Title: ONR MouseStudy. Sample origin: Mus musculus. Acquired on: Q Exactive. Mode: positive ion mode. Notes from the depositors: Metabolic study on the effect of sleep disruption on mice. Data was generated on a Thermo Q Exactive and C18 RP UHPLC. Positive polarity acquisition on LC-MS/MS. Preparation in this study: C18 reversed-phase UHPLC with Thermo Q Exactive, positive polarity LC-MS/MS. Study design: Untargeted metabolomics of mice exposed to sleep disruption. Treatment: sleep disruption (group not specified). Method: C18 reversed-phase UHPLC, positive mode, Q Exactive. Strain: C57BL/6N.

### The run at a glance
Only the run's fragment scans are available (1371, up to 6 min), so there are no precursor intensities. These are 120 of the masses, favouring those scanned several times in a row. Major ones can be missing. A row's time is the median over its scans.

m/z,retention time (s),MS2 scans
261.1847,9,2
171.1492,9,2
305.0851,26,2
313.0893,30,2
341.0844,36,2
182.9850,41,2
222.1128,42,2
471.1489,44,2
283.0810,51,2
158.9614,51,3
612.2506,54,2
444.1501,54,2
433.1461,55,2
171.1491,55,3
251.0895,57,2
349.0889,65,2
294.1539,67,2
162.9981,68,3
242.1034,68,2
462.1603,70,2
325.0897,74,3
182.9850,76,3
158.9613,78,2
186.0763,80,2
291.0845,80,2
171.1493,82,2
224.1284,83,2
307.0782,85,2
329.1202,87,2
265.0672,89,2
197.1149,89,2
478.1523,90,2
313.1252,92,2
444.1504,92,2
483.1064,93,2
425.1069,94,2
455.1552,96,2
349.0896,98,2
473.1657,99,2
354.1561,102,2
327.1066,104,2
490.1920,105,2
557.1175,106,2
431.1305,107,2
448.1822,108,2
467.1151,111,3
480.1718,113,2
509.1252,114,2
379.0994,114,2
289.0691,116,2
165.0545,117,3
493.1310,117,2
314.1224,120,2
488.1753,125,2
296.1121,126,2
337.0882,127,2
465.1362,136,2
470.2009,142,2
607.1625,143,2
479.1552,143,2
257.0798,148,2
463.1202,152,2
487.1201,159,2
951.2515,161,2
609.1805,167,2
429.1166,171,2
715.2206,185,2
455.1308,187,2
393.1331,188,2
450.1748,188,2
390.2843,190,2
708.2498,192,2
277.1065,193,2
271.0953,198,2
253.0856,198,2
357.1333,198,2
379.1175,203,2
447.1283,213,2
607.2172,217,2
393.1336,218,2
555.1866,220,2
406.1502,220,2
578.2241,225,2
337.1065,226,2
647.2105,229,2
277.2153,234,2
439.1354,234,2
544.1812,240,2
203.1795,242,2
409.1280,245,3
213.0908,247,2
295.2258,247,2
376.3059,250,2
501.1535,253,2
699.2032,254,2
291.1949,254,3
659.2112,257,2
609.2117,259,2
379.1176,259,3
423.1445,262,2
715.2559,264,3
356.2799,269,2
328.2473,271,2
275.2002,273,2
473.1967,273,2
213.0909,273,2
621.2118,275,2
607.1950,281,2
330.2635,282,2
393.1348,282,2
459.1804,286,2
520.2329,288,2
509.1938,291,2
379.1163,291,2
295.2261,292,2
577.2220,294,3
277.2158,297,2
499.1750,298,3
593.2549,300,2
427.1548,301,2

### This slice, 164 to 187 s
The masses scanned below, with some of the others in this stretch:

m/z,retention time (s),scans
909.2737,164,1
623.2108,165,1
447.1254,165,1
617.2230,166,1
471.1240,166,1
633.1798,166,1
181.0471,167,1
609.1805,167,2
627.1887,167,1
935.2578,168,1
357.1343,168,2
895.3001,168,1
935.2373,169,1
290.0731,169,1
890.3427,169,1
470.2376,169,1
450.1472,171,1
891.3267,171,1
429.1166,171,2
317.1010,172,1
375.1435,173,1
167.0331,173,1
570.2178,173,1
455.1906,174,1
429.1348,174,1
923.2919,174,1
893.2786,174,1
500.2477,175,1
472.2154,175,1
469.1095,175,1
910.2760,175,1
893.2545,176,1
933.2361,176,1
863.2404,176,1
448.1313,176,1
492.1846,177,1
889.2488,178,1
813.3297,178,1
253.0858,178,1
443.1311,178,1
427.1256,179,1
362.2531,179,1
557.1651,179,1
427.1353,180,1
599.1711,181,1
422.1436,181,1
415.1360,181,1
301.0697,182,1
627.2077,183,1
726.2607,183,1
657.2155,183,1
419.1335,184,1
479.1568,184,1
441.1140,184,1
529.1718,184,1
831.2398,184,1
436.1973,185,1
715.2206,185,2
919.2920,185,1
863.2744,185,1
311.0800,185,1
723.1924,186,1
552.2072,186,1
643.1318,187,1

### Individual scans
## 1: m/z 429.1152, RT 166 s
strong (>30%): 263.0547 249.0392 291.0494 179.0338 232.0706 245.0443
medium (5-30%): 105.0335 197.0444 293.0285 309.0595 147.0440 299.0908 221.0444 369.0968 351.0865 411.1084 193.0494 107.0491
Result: Ion formula C22H21O9+; adduct and structure open. Confidence 0.99.
Assigned peaks:
105.0335: C7H5O+
107.0491: C7H7O+
179.0338: C9H7O4+
193.0494: C10H9O4+
197.0444: C9H9O5+
221.0444: C11H9O5+
245.0443: C13H9O5+
249.0392: C12H9O6+
263.0547: C13H11O6+
291.0494: C14H11O7+
293.0285: C13H9O8+
299.0908: C17H15O5+
309.0595: C14H13O8+
351.0865: C20H15O6+ loss of C2H6O3
369.0968: C20H17O7+ loss of C2H4O2
411.1084: C22H19O8+ loss of H2O

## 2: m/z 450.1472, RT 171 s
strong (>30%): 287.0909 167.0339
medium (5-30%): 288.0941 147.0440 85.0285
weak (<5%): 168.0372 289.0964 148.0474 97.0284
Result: Likely formula C22H24O10 ([M+H]+, ion C22H25O10+). Confidence 0.82. Likely class: Flavonoids. The selected precursor is its M+1 isotope peak.

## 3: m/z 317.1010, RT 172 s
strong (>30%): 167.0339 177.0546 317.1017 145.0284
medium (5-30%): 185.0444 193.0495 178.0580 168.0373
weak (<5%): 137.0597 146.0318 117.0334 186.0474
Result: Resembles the [M+H]+ spectrum of 2',3-Dihydroxy-4,4',6'-Trimethoxychalcone (COc1cc(O)c(C(=O)C=Cc2ccc(OC)c(O)c2)c(OC)c1, m/z 331.1176); the precursor differs by -CH2. Ion C17H17O6+, neutral C17H16O6. Suggests one CH2 fewer (demethylated form or lower homolog). The scaffold is a hypothesis.
Assigned peaks:
117.0334: C8H5O+
137.0597: C8H9O2+
145.0284: C9H5O2+
167.0339: C8H7O4+
177.0546: C10H9O3+
317.1017: C17H17O6+ (precursor)

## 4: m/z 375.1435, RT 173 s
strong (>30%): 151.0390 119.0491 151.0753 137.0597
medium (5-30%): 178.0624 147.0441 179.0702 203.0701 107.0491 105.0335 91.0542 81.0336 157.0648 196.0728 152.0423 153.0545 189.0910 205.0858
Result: Likely formula C20H22O7 ([M+H]+, ion C20H23O7+). Confidence 0.86.
Assigned peaks:
81.0336: C5H5O+
91.0542: C7H7+
105.0335: C7H5O+
107.0491: C7H7O+
119.0491: C8H7O+
137.0597: C8H9O2+
151.0390: C8H7O3+
151.0753: C9H11O2+
153.0545: C8H9O3+
157.0648: C11H9O+
178.0624: C10H10O3+•
179.0702: C10H11O3+
189.0910: C12H13O2+
203.0701: C12H11O3+
205.0858: C12H13O3+

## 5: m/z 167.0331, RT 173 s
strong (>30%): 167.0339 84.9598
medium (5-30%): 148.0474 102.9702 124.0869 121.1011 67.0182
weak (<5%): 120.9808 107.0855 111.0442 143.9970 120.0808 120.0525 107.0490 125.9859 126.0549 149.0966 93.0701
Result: Probably not a sample metabolite as such: calcium adduct ion, CaC3H10N3ONa+. Confidence 0.67.

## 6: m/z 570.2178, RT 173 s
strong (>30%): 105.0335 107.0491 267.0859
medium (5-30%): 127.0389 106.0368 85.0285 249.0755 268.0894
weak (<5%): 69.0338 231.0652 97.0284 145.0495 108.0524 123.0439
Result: Likely formula C26H32O13 ([M+NH4]+, ion C26H36NO13+). Confidence 0.99. Likely class: Organooxygen compounds.
Assigned peaks:
69.0338: C4H5O+
85.0285: C4H5O2+
97.0284: C5H5O2+
105.0335: C7H5O+
107.0491: C7H7O+
127.0389: C6H7O3+
145.0495: C6H9O4+
231.0652: C13H11O4+
249.0755: C13H13O5+
267.0859: C13H15O6+

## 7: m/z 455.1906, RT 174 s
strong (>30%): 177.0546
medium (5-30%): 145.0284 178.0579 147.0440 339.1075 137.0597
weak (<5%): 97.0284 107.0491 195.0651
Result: Likely formula C22H30O10 ([M+H]+, ion C22H31O10+). Confidence 0.91. Likely class: Cinnamic acids and derivatives.
Structure candidates for C22H30O10 [M+H]+, most likely first:
COc1cc(C=CC(=O)OCC2OC(OC3CCCCC3O)C(O)C(O)C2O)ccc1O (in silico) (17%)
none of these (83%)
Assigned peaks:
97.0284: C5H5O2+
137.0597: C8H9O2+
145.0284: C9H5O2+
177.0546: C10H9O3+
339.1075: C16H19O8+

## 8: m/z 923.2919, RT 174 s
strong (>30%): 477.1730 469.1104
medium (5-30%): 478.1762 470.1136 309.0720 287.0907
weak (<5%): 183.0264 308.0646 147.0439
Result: Ion formula probably C44H52NaO20+. Another ion of the same compound would help confirm this. Confidence 0.52.
Assigned peaks:
183.0264: C6H8NaO5+

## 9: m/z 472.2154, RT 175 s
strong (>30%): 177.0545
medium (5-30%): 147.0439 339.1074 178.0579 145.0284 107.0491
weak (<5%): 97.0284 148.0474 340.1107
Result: Comes out with scan 7, and together they fit one molecule, C22H30O10, as [M+H]+ there and [M+NH4]+ here. So this ion is probably C22H34NO10+.
Structure candidates for C22H30O10 [M+NH4]+, most likely first:
COc1cc(C=CC(=O)OCC2OC(OC3CCCCC3O)C(O)C(O)C2O)ccc1O (in silico) (15%)
none of these (85%)
Assigned peaks:
97.0284: C5H5O2+
107.0491: C7H7O+
145.0284: C9H5O2+
177.0545: C10H9O3+
339.1074: C16H19O8+

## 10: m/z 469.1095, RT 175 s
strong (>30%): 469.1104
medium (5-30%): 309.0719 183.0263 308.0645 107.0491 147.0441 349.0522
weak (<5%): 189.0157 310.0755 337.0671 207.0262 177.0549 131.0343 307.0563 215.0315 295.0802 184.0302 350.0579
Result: Likely formula C22H22O10 ([M+Na]+, ion C22H22NaO10+). Confidence 0.96. Likely class: Flavonoids.
Assigned peaks:
107.0491: C7H7O+
131.0343: C5H7O4+
177.0549: C10H9O3+
183.0263: C6H8NaO5+
189.0157: C8H6NaO4+
207.0262: C8H8NaO5+
215.0315: C10H8NaO4+
307.0563: C16H12NaO5+
308.0645: C16H13NaO5+•
309.0719: C16H14NaO5+
337.0671: C17H14NaO6+
349.0522: C14H14NaO9+
469.1104: C22H22NaO10+ (precursor)

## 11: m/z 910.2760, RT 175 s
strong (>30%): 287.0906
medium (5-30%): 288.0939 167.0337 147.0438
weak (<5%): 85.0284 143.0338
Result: Likely formula C22H22O10 ([2M+NH4]+, ion C44H48NO20+). Another ion of the same compound would help confirm this. Confidence 0.91.
Assigned peaks:
167.0337: C8H7O4+
287.0906: C16H15O5+

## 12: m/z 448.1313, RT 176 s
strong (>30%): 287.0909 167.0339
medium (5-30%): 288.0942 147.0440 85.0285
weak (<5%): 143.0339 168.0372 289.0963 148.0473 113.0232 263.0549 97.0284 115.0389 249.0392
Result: Fragments with one fitting formula: 85.0285 C4H5O2+. Formula: undetermined. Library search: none.

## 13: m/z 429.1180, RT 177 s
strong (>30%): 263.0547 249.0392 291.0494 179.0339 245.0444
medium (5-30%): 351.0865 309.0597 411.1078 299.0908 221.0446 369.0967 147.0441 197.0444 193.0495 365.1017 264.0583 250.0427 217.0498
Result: Ion formula C22H21O9+; adduct and structure open. Confidence 0.99.
Assigned peaks:
179.0339: C9H7O4+
193.0495: C10H9O4+
197.0444: C9H9O5+
217.0498: C12H9O4+
221.0446: C11H9O5+
245.0444: C13H9O5+
249.0392: C12H9O6+
263.0547: C13H11O6+
291.0494: C14H11O7+
299.0908: C17H15O5+
309.0597: C14H13O8+
351.0865: C20H15O6+ loss of C2H6O3
365.1017: C21H17O6+ loss of CH2O2 + H2O
369.0967: C20H17O7+ loss of C2H4O2
411.1078: C22H19O8+ loss of H2O

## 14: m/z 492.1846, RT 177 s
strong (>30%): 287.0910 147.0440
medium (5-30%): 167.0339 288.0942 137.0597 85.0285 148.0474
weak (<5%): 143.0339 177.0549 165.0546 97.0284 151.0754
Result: Ion formula probably C24H30NO10+. Confidence 0.87.
Assigned peaks:
85.0285: C4H5O2+
137.0597: C8H9O2+
167.0339: C8H7O4+
287.0910: C16H15O5+

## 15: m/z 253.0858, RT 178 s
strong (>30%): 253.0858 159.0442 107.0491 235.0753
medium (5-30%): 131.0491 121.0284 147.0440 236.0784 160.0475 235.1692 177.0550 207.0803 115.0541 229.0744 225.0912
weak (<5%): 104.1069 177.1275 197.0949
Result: Ion formula C16H13O3+; adduct and structure open. Possibly formed in the source. Confidence 1.00.
Assigned peaks:
107.0491: C7H7O+
115.0541: C9H7+
121.0284: C7H5O2+
131.0491: C9H7O+
159.0442: C10H7O2+ loss of C6H6O
177.0550: C10H9O3+ loss of C6H4
197.0949: C14H13O+ loss of C2O2
207.0803: C15H11O+ loss of CH2O2
225.0912: C15H13O2+ loss of CO
235.0753: C16H11O2+ loss of H2O
253.0858: C16H13O3+ (precursor)

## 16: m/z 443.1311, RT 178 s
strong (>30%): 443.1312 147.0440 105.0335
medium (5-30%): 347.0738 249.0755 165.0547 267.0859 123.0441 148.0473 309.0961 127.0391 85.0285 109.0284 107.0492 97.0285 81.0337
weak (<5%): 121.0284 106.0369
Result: Fragments with one fitting formula: 85.0285 C4H5O2+. Ranked ion formulas (unconfirmed): C18H23N2O11+ 0.20. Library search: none.

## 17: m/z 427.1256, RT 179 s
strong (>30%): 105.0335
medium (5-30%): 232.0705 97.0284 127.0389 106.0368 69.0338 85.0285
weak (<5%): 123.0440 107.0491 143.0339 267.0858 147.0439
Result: Ion formula C19H23O11+; adduct and structure open. Confidence 0.93.
Assigned peaks:
69.0338: C4H5O+
85.0285: C4H5O2+
97.0284: C5H5O2+
105.0335: C7H5O+
127.0389: C6H7O3+

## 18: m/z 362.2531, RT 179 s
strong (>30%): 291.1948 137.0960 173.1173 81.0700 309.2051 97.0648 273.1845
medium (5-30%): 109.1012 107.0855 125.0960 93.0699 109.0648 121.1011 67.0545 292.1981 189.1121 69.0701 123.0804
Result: Ion formula C18H36NO6+; adduct and structure open. Confidence 1.00.
Assigned peaks:
67.0545: C5H7+
69.0701: C5H9+
81.0700: C6H9+
93.0699: C7H9+
97.0648: C6H9O+
107.0855: C8H11+
109.0648: C7H9O+
109.1012: C8H13+
121.1011: C9H13+
123.0804: C8H11O+
125.0960: C8H13O+
137.0960: C9H13O+
173.1173: C9H17O3+
189.1121: C9H17O4+
273.1845: C18H25O2+
291.1948: C18H27O3+
309.2051: C18H29O4+ loss of 2 H2O + NH3

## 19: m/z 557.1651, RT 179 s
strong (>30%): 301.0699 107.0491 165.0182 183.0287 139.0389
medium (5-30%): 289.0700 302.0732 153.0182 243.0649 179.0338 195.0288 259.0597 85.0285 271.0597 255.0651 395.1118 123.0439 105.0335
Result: Likely formula C28H28O12 ([M+H]+, ion C28H29O12+). Confidence 0.87.
Assigned peaks:
85.0285: C4H5O2+
105.0335: C7H5O+
107.0491: C7H7O+
123.0439: C7H7O2+
139.0389: C7H7O3+
153.0182: C7H5O4+
165.0182: C8H5O4+
179.0338: C9H7O4+
183.0287: C8H7O5+
195.0288: C9H7O5+
243.0649: C14H11O4+
255.0651: C15H11O4+
259.0597: C14H11O5+
271.0597: C15H11O5+
289.0700: C15H13O6+
301.0699: C16H13O6+
395.1118: C22H19O7+

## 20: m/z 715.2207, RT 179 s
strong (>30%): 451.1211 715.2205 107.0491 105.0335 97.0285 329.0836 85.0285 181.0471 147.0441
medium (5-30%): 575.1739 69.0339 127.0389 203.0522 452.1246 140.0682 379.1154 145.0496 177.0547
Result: Fragments with one fitting formula: 85.0285 C4H5O2+, 69.0339 C4H5O+. Formula: undetermined. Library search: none.

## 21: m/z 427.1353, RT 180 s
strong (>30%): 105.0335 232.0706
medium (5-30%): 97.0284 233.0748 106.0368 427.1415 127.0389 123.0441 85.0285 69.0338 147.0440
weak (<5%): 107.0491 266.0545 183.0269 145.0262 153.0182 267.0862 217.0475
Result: Ion formula probably C21H24NaO8+. Another ion of the same compound would help confirm this. Confidence 0.87.
Assigned peaks:
69.0338: C4H5O+
85.0285: C4H5O2+
97.0284: C5H5O2+
105.0335: C7H5O+
123.0441: C7H7O2+
127.0389: C6H7O3+
232.0706: C11H13NaO4+•
427.1415: C21H24NaO8+ (precursor)

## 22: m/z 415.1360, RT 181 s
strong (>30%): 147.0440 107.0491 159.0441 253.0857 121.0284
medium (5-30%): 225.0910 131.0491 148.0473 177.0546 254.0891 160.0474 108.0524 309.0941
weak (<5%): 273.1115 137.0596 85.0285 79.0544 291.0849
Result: Ion formula C22H23O8+; adduct and structure open. Confidence 0.98.
Assigned peaks:
107.0491: C7H7O+
121.0284: C7H5O2+
131.0491: C9H7O+
159.0441: C10H7O2+
177.0546: C10H9O3+
225.0910: C15H13O2+
253.0857: C16H13O3+
273.1115: C16H17O4+

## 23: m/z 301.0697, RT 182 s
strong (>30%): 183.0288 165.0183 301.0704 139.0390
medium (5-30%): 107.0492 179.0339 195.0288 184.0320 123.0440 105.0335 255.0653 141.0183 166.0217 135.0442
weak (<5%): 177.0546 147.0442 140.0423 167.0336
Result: Ion formula C16H13O6+; adduct and structure open. Confidence 1.00.
Assigned peaks:
105.0335: C7H5O+
107.0492: C7H7O+
123.0440: C7H7O2+
135.0442: C8H7O2+
139.0390: C7H7O3+
141.0183: C6H5O4+
165.0183: C8H5O4+
177.0546: C10H9O3+
179.0339: C9H7O4+
183.0288: C8H7O5+
195.0288: C9H7O5+
255.0653: C15H11O4+ loss of CH2O2
301.0704: C16H13O6+ (precursor)

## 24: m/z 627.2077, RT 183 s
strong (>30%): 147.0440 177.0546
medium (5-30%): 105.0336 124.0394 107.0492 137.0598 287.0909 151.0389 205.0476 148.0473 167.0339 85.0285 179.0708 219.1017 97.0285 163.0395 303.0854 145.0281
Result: Ion formula probably C32H35O13+. Confidence 0.59.
Assigned peaks:
85.0285: C4H5O2+
97.0285: C5H5O2+
105.0336: C7H5O+
107.0492: C7H7O+
137.0598: C8H9O2+
145.0281: C9H5O2+
151.0389: C8H7O3+
163.0395: C9H7O3+
167.0339: C8H7O4+
177.0546: C10H9O3+
179.0708: C10H11O3+
219.1017: C13H15O3+
287.0909: C16H15O5+
303.0854: C16H15O6+

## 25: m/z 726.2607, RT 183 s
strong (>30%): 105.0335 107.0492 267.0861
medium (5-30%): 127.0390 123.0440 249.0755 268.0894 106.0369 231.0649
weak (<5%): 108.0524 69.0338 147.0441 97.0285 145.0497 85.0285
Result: Ion formula probably C33H44NO17+. Another ion of the same compound would help confirm this. Confidence 0.60.
Assigned peaks:
69.0338: C4H5O+
105.0335: C7H5O+
107.0492: C7H7O+
123.0440: C7H7O2+
127.0390: C6H7O3+
231.0649: C13H11O4+
249.0755: C13H13O5+
267.0861: C13H15O6+

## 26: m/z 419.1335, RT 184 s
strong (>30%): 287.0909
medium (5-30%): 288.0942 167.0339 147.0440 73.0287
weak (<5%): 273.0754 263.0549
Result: Ion formula probably C21H23O9+. Confidence 0.83.
Structure candidates for C21H22O9 [M+H]+, most likely first:
Sakuranetin-4'-O-xylopyranoside, COc1cc(O)c2c(c1)OC(c1ccc(OC3OCC(O)C(O)C3O)cc1)CC2=O (13%)
COc1cc2c(c(OC3OCC(O)C(O)C3O)c1)C(=O)CC(c1ccc(O)cc1)O2 (8%)
none of these (79%)
Assigned peaks:
73.0287: C3H5O2+
167.0339: C8H7O4+
273.0754: C15H13O5+
287.0909: C16H15O5+

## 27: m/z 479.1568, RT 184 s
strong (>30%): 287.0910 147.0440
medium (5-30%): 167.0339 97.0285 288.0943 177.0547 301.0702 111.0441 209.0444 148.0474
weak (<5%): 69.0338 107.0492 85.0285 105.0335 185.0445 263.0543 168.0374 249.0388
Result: Ion formula probably C23H27O11+. Another ion of the same compound would help confirm this. Confidence 0.65.
Assigned peaks:
69.0338: C4H5O+
97.0285: C5H5O2+
111.0441: C6H7O2+
167.0339: C8H7O4+
177.0547: C10H9O3+
209.0444: C10H9O5+
287.0910: C16H15O5+
301.0702: C16H13O6+

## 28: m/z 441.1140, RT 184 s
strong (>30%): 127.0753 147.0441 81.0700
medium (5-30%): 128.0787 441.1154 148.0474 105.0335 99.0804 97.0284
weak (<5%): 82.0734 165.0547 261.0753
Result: Fragments with one fitting formula: 81.0700 C6H9+. Ranked ion formulas (unconfirmed): C18H21N2O11+ 0.34. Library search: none.

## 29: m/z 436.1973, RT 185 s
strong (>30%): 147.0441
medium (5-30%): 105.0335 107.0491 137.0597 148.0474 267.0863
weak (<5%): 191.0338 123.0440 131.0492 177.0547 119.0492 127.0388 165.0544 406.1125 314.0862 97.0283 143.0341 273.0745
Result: Ion formula probably C22H30NO8+. This scan alone may not settle the call. Confidence 0.74.
Assigned peaks:
105.0335: C7H5O+
107.0491: C7H7O+
137.0597: C8H9O2+
267.0863: C13H15O6+

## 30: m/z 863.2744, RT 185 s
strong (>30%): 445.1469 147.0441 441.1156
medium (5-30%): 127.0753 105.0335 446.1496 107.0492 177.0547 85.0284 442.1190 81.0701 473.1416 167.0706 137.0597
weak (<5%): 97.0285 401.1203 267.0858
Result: Fragments with one fitting formula: 85.0284 C4H5O2+, 81.0701 C6H9+. Formula: undetermined. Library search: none.

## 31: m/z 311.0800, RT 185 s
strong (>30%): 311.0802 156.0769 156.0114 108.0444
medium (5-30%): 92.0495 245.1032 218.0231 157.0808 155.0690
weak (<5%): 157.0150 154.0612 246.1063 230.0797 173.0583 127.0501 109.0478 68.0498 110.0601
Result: Neutral formula C12H14N4O4S ([M+H]+); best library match Sulfadimethoxine, SMILES COc1cc(NS(=O)(=O)c2ccc(N)cc2)nc(OC)n1. Alternative with the same formula: Sulfadoxine (COc1ncnc(NS(=O)(=O)c2ccc(N)cc2)c1OC).
Assigned peaks:
92.0495: C6H6N+
108.0444: C6H6NO+
110.0601: C6H8NO+
127.0501: C5H7N2O2+
154.0612: C6H8N3O2+
156.0114: C6H6NO2S+
156.0769: C6H10N3O2+
218.0231: C6H8N3O4S+ loss of C6H7N
245.1032: C12H13N4O2+ loss of H2O2S
311.0802: C12H15N4O4S+ (precursor)

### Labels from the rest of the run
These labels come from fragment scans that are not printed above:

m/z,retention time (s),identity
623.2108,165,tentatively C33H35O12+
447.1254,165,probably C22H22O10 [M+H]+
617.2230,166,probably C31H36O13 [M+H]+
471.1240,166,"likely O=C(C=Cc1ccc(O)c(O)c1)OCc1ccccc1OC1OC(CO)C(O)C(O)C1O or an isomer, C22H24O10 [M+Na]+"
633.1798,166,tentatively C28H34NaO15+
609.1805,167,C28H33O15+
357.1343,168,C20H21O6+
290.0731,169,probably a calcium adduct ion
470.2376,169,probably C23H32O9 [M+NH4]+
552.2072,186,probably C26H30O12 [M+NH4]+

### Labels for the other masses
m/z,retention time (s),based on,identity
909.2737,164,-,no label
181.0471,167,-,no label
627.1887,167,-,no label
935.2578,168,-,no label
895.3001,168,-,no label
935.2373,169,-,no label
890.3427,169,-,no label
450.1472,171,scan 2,perhaps an isotope peak of C22H25O10+
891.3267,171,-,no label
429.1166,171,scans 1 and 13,C22H21O9+
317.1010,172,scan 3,probably C17H16O6 [M+H]+
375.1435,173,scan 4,probably C20H22O7 [M+H]+
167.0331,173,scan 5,probably a calcium adduct ion
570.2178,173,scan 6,probably C26H32O13 [M+NH4]+
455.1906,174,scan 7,probably C22H30O10 [M+H]+
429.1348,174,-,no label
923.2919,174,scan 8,tentatively C44H52NaO20+
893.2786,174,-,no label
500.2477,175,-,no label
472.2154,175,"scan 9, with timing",probably [M+NH4]+ of the molecule that gives 455.1906 (C22H30O10)
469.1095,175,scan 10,probably C22H22O10 [M+Na]+
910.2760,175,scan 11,probably C22H22O10 [2M+NH4]+
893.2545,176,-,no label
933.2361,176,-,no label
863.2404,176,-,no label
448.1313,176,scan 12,no label
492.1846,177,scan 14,tentatively C24H30NO10+
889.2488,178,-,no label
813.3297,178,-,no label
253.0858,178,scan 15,C16H13O3+
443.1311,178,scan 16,no label
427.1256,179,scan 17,C19H23O11+
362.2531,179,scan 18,C18H36NO6+
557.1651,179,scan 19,probably C28H28O12 [M+H]+
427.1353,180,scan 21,tentatively C21H24NaO8+
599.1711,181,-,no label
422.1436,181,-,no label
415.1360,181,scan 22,C22H23O8+
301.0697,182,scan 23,C16H13O6+
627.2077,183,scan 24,tentatively C32H35O13+
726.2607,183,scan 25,tentatively C33H44NO17+
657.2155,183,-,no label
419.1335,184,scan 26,tentatively C21H23O9+
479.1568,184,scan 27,tentatively C23H27O11+
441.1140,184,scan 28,no label
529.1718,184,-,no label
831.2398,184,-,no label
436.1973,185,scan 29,tentatively C22H30NO8+
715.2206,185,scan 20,no label
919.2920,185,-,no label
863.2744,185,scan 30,no label
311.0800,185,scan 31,"putatively Sulfadimethoxine or an isomer, C12H14N4O4S [M+H]+, often an added standard"
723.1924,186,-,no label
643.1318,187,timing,"probably [2M+Na]+ of the molecule that gives 311.0800 (putatively Sulfadimethoxine or an isomer), often an added standard"

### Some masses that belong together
- At 174 s, 2 masses probably come from one molecule, C22H30O10: 455.1906 [M+H]+ and 472.2154 [M+NH4]+.
- At 185 s, 2 masses probably come from one molecule, putatively Sulfadimethoxine or an isomer (C12H14N4O4S), often an added standard: 311.0800 [M+H]+ and 643.1318 [2M+Na]+.